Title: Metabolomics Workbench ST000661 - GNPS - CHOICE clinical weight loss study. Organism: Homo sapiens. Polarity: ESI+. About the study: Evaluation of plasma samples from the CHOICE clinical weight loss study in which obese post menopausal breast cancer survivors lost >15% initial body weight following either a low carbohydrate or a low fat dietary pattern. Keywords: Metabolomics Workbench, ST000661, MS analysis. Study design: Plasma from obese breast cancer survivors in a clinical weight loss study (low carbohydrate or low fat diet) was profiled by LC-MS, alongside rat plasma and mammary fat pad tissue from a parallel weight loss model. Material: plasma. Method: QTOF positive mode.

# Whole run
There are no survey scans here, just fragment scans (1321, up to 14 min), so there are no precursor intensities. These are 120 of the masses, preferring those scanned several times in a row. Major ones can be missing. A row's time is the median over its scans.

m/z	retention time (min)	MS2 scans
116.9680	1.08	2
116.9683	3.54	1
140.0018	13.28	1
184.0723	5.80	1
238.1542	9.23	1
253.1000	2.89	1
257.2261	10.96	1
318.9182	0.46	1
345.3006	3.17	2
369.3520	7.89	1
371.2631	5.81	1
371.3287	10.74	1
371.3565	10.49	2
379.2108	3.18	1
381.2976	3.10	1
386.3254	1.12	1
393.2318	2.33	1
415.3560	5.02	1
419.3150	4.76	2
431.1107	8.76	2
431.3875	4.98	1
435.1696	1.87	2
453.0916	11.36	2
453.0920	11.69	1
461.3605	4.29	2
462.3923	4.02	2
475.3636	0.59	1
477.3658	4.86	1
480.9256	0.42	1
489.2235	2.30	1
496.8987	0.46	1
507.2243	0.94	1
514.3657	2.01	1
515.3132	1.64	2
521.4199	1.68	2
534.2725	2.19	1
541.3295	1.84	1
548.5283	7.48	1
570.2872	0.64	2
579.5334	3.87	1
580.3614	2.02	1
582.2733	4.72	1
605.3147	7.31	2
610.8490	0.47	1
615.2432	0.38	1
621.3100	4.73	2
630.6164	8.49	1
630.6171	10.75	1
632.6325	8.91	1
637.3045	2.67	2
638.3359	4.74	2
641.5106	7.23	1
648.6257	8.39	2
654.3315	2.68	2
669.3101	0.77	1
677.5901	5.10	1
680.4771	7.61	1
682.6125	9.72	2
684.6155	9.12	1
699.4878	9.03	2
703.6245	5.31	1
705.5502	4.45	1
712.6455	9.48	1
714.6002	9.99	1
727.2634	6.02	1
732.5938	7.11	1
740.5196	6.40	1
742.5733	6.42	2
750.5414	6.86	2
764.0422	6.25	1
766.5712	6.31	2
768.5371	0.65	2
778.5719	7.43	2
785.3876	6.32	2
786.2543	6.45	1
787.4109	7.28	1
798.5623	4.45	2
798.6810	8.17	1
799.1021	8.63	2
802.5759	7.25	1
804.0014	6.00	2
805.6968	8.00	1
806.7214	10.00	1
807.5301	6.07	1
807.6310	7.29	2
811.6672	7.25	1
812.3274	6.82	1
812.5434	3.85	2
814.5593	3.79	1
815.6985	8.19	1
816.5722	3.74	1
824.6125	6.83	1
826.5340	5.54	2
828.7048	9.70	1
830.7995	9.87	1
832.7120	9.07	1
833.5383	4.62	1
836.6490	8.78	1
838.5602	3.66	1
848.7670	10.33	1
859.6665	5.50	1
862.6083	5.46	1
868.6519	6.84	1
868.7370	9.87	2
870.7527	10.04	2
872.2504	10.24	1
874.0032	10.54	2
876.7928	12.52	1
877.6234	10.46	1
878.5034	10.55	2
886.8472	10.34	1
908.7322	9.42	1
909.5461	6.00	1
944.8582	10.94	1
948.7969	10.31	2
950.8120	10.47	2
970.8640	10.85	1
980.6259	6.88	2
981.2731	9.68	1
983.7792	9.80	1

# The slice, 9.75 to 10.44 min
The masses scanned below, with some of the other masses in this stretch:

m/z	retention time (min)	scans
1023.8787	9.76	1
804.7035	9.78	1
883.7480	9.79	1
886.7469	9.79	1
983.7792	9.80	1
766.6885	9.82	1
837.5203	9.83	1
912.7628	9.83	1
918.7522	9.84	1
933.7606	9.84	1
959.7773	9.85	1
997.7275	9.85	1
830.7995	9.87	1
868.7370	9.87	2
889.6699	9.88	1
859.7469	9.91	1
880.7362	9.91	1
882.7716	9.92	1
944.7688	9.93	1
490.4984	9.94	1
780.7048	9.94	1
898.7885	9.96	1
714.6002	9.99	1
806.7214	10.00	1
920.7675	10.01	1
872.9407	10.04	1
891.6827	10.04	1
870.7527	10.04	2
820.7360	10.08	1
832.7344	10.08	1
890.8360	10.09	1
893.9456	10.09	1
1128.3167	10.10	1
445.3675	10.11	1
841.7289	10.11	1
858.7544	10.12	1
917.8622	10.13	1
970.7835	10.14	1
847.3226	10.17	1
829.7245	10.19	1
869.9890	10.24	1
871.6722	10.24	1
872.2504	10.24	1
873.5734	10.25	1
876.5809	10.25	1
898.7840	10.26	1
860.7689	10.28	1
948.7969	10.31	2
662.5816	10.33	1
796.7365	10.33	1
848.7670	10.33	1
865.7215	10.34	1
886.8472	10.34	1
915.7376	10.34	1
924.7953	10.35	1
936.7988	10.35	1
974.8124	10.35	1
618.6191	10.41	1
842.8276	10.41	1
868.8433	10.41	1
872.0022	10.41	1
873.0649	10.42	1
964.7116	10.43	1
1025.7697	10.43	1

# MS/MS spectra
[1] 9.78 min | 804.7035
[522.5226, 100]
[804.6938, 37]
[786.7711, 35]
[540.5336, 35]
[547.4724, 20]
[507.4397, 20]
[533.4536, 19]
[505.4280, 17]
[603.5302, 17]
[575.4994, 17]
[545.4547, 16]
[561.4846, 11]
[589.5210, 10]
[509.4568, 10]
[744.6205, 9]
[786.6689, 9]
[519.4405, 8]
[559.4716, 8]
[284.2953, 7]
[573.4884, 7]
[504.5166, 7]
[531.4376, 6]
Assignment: Composition C50H94NO6+; not identified further. Estimated probability 0.98.
Annotated peaks: 284.2953: C18H38NO+; 504.5166: C34H66NO+; 505.4280: C32H57O4+; 507.4397: C32H59O4+; 509.4568: C32H61O4+; 519.4405: C33H59O4+; 522.5226: C34H68NO2+; 533.4536: C34H61O4+; 540.5336: C34H70NO3+; 545.4547: C35H61O4+; 547.4724: C35H63O4+; 559.4716: C36H63O4+; 561.4846: C36H65O4+; 573.4884: C37H65O4+; 589.5210: C38H69O4+

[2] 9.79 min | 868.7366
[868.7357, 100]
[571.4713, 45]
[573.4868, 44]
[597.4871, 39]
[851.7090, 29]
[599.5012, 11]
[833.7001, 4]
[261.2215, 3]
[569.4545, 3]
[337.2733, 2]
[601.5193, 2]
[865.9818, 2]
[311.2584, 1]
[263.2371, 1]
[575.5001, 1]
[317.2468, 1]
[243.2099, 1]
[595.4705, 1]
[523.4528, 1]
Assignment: Level 3: TG 52:6 | C55H94O6 | [M+NH4]+.
Annotated peaks: 261.2215: C18H29O+; 569.4545: C37H61O4+; 571.4713: C37H63O4+; 573.4868: C37H65O4+; 597.4871: C39H65O4+; 599.5012: C39H67O4+; 833.7001: C55H93O5+; 851.7090: C55H95O6+; 868.7357: precursor

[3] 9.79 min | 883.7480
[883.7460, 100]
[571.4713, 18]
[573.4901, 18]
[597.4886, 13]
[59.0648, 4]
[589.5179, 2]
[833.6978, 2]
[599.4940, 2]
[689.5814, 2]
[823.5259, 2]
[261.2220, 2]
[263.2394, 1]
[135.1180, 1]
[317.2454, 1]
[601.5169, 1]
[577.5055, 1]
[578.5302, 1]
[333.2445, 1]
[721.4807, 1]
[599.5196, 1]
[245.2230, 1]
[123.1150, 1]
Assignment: Composition C55H99N2O6+; not identified further. This ion alone may not settle the call. Estimated probability 0.93.
Annotated peaks: 135.1180: C10H15+; 261.2220: C18H29O+; 317.2454: C16H33N2O4+; 333.2445: C21H33O3+; 573.4901: C37H65O4+; 578.5302: C40H68NO+; 689.5814: C42H77N2O5+; 883.7460: precursor

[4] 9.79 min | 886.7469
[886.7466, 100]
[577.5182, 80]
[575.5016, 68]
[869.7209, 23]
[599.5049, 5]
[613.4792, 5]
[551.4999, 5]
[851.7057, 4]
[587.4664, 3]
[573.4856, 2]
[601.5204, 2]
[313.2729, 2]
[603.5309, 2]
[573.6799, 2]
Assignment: Best ion formula, uncertain: C55H100NO7+.
Annotated peaks: 575.5016: C37H67O4+; 577.5182: C37H69O4+; 599.5049: C39H67O4+; 613.4792: C39H65O5+; 869.7209: C55H97O7+; 886.7466: precursor

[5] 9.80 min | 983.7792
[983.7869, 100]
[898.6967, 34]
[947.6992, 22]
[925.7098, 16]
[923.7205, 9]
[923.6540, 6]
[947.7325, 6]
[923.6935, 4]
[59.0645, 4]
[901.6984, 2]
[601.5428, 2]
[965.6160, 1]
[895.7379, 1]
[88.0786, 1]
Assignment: Best ion formula, uncertain: C63H103N2O6+. This ion alone may not settle the call. Estimated probability 0.71.
Annotated peaks: 898.6967: C58H92NO6+; 901.6984: C57H93N2O6+; 923.7205: C60H95N2O5+; 925.7098: C59H93N2O6+; 947.7325: C63H97NO5+•; 983.7869: precursor

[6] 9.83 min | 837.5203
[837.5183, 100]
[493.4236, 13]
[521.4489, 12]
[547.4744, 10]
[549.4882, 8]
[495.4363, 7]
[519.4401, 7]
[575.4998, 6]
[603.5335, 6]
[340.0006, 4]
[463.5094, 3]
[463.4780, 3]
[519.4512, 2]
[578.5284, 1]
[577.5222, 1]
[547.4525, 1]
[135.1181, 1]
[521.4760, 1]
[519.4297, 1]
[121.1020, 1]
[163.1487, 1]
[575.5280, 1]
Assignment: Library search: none. No formula scored well. Fragments with one fitting formula: 163.1487 C12H19+, 135.1181 C10H15+, 121.1020 C9H13+.

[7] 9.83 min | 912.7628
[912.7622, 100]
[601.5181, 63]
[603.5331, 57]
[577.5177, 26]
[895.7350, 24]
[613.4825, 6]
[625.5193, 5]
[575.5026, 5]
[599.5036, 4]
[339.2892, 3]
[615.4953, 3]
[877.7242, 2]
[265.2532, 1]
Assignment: Best ion formula, uncertain: C57H102NO7+.
Annotated peaks: 339.2892: C21H39O3+; 575.5026: C37H67O4+; 577.5177: C37H69O4+; 599.5036: C39H67O4+; 601.5181: C39H69O4+; 603.5331: C39H71O4+; 613.4825: C39H65O5+; 615.4953: C39H67O5+; 625.5193: C41H69O4+; 895.7350: C57H99O7+; 912.7622: precursor

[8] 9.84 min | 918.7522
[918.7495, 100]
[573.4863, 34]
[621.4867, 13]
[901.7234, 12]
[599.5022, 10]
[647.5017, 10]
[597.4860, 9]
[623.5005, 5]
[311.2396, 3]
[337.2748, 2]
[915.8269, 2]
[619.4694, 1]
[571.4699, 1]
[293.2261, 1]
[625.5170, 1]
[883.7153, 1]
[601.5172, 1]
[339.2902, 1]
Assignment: Lipid: TG 56:9 (C59H96O6, [M+NH4]+).
Annotated peaks: 311.2396: C22H31O+; 337.2748: C21H37O3+; 573.4863: C37H65O4+; 597.4860: C39H65O4+; 599.5022: C39H67O4+; 621.4867: C41H65O4+; 623.5005: C41H67O4+; 647.5017: C43H67O4+; 901.7234: C59H97O6+; 918.7495: precursor

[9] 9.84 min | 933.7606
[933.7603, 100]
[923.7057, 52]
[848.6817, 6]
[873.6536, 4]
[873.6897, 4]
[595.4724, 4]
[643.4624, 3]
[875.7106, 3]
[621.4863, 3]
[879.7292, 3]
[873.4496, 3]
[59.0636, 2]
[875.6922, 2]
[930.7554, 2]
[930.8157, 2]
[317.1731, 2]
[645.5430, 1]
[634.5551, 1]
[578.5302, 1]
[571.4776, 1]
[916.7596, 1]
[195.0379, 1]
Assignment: Best ion formula, uncertain: C59H101N2O6+. This ion alone may not settle the call.

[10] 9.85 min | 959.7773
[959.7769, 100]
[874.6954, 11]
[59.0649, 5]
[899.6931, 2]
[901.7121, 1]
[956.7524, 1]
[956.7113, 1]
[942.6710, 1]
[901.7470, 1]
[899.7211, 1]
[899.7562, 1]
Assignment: Best ion formula, uncertain: C61H103N2O6+. This ion alone may not settle the call. Estimated probability 0.76.
Annotated peaks: 874.6954: C56H92NO6+; 899.7211: C58H95N2O5+; 899.7562: C59H99N2O4+; 901.7121: C58H95NO6+•; 901.7470: C58H97N2O5+; 959.7769: precursor

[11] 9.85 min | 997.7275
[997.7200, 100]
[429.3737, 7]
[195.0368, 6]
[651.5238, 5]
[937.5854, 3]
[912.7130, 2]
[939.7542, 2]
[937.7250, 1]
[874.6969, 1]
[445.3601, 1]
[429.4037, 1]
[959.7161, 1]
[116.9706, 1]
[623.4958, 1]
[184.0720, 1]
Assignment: Best ion formula, uncertain: C65H98NaO6+. This ion alone may not settle the call.

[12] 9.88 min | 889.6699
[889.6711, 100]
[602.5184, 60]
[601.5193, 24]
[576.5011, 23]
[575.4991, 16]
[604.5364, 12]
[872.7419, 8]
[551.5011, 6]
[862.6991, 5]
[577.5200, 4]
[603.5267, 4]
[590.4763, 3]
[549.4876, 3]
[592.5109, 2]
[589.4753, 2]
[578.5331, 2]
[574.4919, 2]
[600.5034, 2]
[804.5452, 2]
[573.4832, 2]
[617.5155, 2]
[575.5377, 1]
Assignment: Comes out with scan 2, and together they fit one molecule, C55H94O6, as [M+NH4]+ there and [M+K]+ here. So this ion is probably C55H94KO6+.
Annotated peaks: 549.4876: C35H65O4+; 551.5011: C35H67O4+; 575.4991: C39H68K+; 576.5011: C39H69K+•; 577.5200: C37H69O4+; 601.5193: C39H69O4+; 602.5184: C41H71K+•; 604.5364: C41H73K+•; 889.6711: precursor

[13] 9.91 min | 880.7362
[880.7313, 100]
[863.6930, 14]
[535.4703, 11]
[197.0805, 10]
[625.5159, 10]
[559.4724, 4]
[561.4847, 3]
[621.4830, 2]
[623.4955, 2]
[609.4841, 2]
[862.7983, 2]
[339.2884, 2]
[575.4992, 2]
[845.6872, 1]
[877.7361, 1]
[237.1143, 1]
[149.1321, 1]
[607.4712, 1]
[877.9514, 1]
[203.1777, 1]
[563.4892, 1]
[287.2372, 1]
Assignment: triacylglycerol; TG 53:7; C56H94O6; [M+NH4]+.
Annotated peaks: 149.1321: C11H17+; 197.0805: C10H13O4+; 287.2372: C20H31O+; 339.2884: C21H39O3+; 535.4703: C34H63O4+; 559.4724: C36H63O4+; 561.4847: C36H65O4+; 607.4712: C40H63O4+; 623.4955: C40H65NO4+•; 625.5159: C41H69O4+; 880.7313: precursor

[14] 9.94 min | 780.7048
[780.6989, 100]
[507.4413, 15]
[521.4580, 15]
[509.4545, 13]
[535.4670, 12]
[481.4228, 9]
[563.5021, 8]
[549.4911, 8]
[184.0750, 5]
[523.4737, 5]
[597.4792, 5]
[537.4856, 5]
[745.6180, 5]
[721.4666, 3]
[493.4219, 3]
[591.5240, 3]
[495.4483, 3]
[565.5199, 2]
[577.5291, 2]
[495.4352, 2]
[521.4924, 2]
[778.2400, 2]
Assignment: Formula only (level 4): ion C48H94NO6+; adduct uncertain.
Annotated peaks: 184.0750: C12H10NO+; 481.4228: C30H57O4+; 507.4413: C32H59O4+; 509.4545: C32H61O4+; 521.4580: C33H61O4+; 521.4924: C34H65O3+; 523.4737: C33H63O4+; 537.4856: C34H65O4+; 549.4911: C35H65O4+; 563.5021: C36H67O4+; 565.5199: C36H69O4+; 591.5240: C37H69NO4+•

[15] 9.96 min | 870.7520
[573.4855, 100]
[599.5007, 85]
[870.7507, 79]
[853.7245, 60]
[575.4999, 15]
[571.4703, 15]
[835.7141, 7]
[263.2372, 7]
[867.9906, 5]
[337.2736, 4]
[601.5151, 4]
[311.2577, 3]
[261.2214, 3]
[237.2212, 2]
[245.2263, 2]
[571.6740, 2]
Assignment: [M+NH4]+ of TG 52:5, C55H96O6 (rule-based lipid annotation).
Annotated peaks: 263.2372: C18H31O+; 337.2736: C21H37O3+; 571.4703: C37H63O4+; 573.4855: C37H65O4+; 599.5007: C39H67O4+; 835.7141: C55H95O5+; 853.7245: C55H97O6+; 870.7507: precursor

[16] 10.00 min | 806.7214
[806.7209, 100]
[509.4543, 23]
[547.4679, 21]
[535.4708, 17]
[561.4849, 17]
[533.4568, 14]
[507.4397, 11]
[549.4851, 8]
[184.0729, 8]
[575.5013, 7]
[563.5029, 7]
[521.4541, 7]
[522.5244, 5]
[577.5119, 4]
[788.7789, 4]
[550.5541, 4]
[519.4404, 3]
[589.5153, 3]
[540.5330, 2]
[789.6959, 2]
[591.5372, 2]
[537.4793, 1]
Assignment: Level 4: C50H96NO6+.
Annotated peaks: 507.4397: C32H59O4+; 509.4543: C32H61O4+; 519.4404: C33H59O4+; 521.4541: C33H61O4+; 522.5244: C34H68NO2+; 533.4568: C34H61O4+; 535.4708: C34H63O4+; 540.5330: C34H70NO3+; 549.4851: C35H65O4+; 550.5541: C36H72NO2+; 561.4849: C36H65O4+; 563.5029: C36H67O4+; 575.5013: C37H67O4+; 591.5372: C38H71O4+; 789.6959: C50H93O6+; 806.7209: precursor

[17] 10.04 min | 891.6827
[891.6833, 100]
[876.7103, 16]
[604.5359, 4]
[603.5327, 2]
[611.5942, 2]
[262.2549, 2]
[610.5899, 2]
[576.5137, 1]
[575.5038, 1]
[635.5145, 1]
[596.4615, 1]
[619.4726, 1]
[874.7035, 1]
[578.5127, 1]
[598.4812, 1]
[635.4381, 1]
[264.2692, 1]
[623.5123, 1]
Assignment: Elutes with scan 15, and together they fit one molecule, C55H96O6, as [M+NH4]+ there and [M+K]+ here. That would make the ion C55H96KO6+.

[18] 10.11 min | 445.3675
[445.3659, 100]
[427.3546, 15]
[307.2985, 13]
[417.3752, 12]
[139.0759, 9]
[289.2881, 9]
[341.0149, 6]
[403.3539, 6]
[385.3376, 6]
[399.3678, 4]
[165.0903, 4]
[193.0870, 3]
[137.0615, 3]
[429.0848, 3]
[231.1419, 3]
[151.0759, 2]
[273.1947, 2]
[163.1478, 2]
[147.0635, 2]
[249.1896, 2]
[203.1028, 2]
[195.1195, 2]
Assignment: Composition C29H49O3+; not identified further. Estimated probability 0.97.
Annotated peaks: 139.0759: C8H11O2+; 151.0759: C9H11O2+; 163.1478: C12H19+; 165.0903: C10H13O2+; 193.0870: C11H13O3+; 289.2881: C21H37+; 307.2985: C21H39O+; 417.3752: C28H49O2+; 427.3546: C29H47O2+; 445.3659: precursor

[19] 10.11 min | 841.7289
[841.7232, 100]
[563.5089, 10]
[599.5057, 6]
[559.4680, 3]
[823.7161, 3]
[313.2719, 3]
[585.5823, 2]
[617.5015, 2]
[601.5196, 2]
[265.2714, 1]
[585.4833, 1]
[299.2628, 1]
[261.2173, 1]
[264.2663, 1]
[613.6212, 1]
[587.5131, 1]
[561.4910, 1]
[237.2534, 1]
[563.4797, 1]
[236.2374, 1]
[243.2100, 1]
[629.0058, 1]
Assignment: Best ion formula, uncertain: C54H97O6+. This scan alone may not settle the call.

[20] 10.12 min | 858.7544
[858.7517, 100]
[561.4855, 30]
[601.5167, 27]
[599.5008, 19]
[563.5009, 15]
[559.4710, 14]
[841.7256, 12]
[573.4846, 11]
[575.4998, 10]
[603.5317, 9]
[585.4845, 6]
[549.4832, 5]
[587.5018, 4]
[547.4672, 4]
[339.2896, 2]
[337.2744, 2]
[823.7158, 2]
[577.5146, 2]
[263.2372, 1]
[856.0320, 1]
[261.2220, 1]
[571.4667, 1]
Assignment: Lipid: TG 51:4 (C54H96O6, [M+NH4]+).
Annotated peaks: 261.2220: C18H29O+; 263.2372: C18H31O+; 337.2744: C21H37O3+; 339.2896: C21H39O3+; 559.4710: C36H63O4+; 561.4855: C36H65O4+; 563.5009: C36H67O4+; 573.4846: C37H65O4+; 585.4845: C38H65O4+; 587.5018: C38H67O4+; 599.5008: C39H67O4+; 601.5167: C39H69O4+; 603.5317: C39H71O4+; 823.7158: C54H95O5+; 841.7256: C54H97O6+; 858.7517: precursor

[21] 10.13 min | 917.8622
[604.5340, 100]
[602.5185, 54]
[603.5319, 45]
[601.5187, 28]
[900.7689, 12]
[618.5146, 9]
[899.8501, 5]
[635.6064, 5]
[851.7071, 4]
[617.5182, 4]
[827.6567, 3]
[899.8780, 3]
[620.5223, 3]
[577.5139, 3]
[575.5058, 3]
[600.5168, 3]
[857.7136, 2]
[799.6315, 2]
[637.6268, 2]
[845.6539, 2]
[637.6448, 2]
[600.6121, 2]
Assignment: Best ion formula, uncertain: C59H114NO5+. What was isolated is the M+1 isotope of that ion. Estimated probability 0.70.

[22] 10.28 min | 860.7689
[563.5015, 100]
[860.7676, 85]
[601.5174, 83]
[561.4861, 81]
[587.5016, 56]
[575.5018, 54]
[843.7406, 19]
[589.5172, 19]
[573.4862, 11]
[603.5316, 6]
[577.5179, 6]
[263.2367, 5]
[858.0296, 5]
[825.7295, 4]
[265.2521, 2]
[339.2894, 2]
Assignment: Level 3: TG 51:3 | C54H98O6 | [M+NH4]+.
Annotated peaks: 263.2367: C18H31O+; 561.4861: C36H65O4+; 563.5015: C36H67O4+; 573.4862: C37H65O4+; 575.5018: C37H67O4+; 577.5179: C37H69O4+; 587.5016: C38H67O4+; 589.5172: C38H69O4+; 601.5174: C39H69O4+; 603.5316: C39H71O4+; 843.7406: C54H99O6+; 860.7676: precursor

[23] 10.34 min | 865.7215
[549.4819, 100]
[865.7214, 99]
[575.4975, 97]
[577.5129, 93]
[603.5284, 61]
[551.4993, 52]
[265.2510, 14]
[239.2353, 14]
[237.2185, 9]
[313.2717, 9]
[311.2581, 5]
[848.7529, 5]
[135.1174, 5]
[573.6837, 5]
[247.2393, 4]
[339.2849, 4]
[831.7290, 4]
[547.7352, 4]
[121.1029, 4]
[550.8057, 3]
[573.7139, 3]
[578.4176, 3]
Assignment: Elutes with scan 22, and together they fit one molecule, C54H98O6, as [M+NH4]+ there and [M+Na]+ here. So this ion is probably C54H98NaO6+.

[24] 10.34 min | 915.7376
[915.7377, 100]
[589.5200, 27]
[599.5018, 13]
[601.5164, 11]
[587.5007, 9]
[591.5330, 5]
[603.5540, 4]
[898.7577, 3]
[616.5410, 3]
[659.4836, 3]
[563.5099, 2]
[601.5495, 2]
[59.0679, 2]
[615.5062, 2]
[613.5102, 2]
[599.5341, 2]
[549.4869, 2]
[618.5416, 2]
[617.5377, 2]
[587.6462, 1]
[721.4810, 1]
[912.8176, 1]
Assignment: Ion C60H99O6+, likely [M+H]+ of C60H98O6; structure open. Estimated probability 0.76.
Annotated peaks: 549.4869: C35H65O4+; 587.5007: C38H67O4+; 587.6462: C42H83+; 589.5200: C38H69O4+; 591.5330: C38H71O4+; 599.5018: C39H67O4+; 601.5164: C39H69O4+; 616.5410: C40H72O4+•; 915.7377: precursor

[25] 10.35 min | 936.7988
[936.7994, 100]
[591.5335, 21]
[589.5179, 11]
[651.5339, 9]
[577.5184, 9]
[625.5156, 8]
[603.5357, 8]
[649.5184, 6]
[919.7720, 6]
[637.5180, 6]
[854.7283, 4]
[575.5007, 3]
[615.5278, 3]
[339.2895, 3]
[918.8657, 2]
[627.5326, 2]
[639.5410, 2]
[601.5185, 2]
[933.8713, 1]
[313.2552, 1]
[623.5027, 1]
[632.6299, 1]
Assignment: Level 3: TG 57:7 | C60H102O6 | [M+NH4]+.
Annotated peaks: 313.2552: C22H33O+; 339.2895: C21H39O3+; 575.5007: C37H67O4+; 577.5184: C37H69O4+; 589.5179: C38H69O4+; 591.5335: C38H71O4+; 601.5185: C39H69O4+; 603.5357: C39H71O4+; 623.5027: C41H67O4+; 625.5156: C41H69O4+; 627.5326: C41H71O4+; 637.5180: C42H69O4+; 649.5184: C43H69O4+; 651.5339: C43H71O4+; 854.7283: C54H96NO6+; 919.7720: C60H103O6+; 936.7994: precursor

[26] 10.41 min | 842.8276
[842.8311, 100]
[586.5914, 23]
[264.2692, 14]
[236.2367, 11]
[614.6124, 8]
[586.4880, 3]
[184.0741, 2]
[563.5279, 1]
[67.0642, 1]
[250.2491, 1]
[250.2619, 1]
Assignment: A weak lead: Cer 56:3;O2, C56H107NO3, [M+H]+. Estimated probability 0.62.
Annotated peaks: 236.2367: C16H30N+; 264.2692: C18H34N+; 586.5914: C40H76NO+; 842.8311: precursor

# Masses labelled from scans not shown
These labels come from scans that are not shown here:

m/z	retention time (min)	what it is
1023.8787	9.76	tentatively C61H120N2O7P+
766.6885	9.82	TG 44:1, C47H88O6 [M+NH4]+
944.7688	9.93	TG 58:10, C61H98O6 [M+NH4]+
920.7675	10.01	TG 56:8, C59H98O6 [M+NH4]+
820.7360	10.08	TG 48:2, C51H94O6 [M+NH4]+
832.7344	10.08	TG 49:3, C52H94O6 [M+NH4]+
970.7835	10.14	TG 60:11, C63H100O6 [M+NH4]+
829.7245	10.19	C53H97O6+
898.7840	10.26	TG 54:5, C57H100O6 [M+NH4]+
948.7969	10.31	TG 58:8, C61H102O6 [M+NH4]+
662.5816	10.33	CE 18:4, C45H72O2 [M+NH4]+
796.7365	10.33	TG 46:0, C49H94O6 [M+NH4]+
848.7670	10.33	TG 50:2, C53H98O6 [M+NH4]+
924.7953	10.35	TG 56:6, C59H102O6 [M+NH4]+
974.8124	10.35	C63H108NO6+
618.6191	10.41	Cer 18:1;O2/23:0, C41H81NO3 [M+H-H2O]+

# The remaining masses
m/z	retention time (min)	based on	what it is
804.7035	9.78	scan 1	C50H94NO6+
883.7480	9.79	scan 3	probably C55H99N2O6+
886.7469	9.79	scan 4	tentatively C55H100NO7+
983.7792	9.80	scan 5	tentatively C63H103N2O6+
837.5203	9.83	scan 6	unknown
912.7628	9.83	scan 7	tentatively C57H102NO7+
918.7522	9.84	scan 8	TG 56:9, C59H96O6 [M+NH4]+
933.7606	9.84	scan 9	tentatively C59H101N2O6+
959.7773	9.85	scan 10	tentatively C61H103N2O6+
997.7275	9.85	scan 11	tentatively C65H98NaO6+
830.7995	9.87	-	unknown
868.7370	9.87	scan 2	TG 52:6, C55H94O6 [M+NH4]+
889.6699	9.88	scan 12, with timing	probably [M+K]+ of the molecule that gives 868.7370 (TG 52:6)
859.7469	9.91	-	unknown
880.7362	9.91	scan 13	TG 53:7, C56H94O6 [M+NH4]+
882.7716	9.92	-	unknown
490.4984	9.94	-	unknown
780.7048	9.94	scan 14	C48H94NO6+
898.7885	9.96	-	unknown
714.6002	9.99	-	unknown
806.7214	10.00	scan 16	C50H96NO6+
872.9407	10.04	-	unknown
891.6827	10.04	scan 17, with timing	probably [M+K]+ of the molecule that gives 870.7527 (TG 52:5)
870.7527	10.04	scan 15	TG 52:5, C55H96O6 [M+NH4]+
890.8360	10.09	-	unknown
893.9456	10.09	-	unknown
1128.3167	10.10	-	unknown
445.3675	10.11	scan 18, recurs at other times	C29H49O3+ (perhaps background, or a peak's tail)
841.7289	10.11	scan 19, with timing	probably [M+H]+ of the molecule that gives 858.7544 (TG 51:4)
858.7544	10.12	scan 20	TG 51:4, C54H96O6 [M+NH4]+
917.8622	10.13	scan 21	perhaps an isotope peak of C59H114NO5+
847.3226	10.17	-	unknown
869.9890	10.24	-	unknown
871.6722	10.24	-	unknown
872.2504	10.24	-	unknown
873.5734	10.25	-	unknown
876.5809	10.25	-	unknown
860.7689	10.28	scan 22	TG 51:3, C54H98O6 [M+NH4]+
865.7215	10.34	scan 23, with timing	probably [M+Na]+ of the molecule that gives 860.7689 (TG 51:3)
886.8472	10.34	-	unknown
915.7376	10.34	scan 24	probably C60H98O6 [M+H]+
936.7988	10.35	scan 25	TG 57:7, C60H102O6 [M+NH4]+
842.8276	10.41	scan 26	tentatively Cer 56:3;O2, C56H107NO3 [M+H]+
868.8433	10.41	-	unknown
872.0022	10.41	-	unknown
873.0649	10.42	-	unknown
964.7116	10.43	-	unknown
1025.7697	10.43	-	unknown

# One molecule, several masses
- At 9.87 min, 2 masses probably come from one molecule, TG 52:6 (C55H94O6): 868.7370 [M+NH4]+ and 889.6699 [M+K]+.
- At 10.04 min, 2 masses probably come from one molecule, TG 52:5 (C55H96O6): 870.7527 [M+NH4]+ and 891.6827 [M+K]+.
- At 10.12 min, 2 masses probably come from one molecule, TG 51:4 (C54H96O6): 858.7544 [M+NH4]+ and 841.7289 [M+H]+.
- At 10.28 min, 2 masses probably come from one molecule, TG 51:3 (C54H98O6): 860.7689 [M+NH4]+ and 865.7215 [M+Na]+.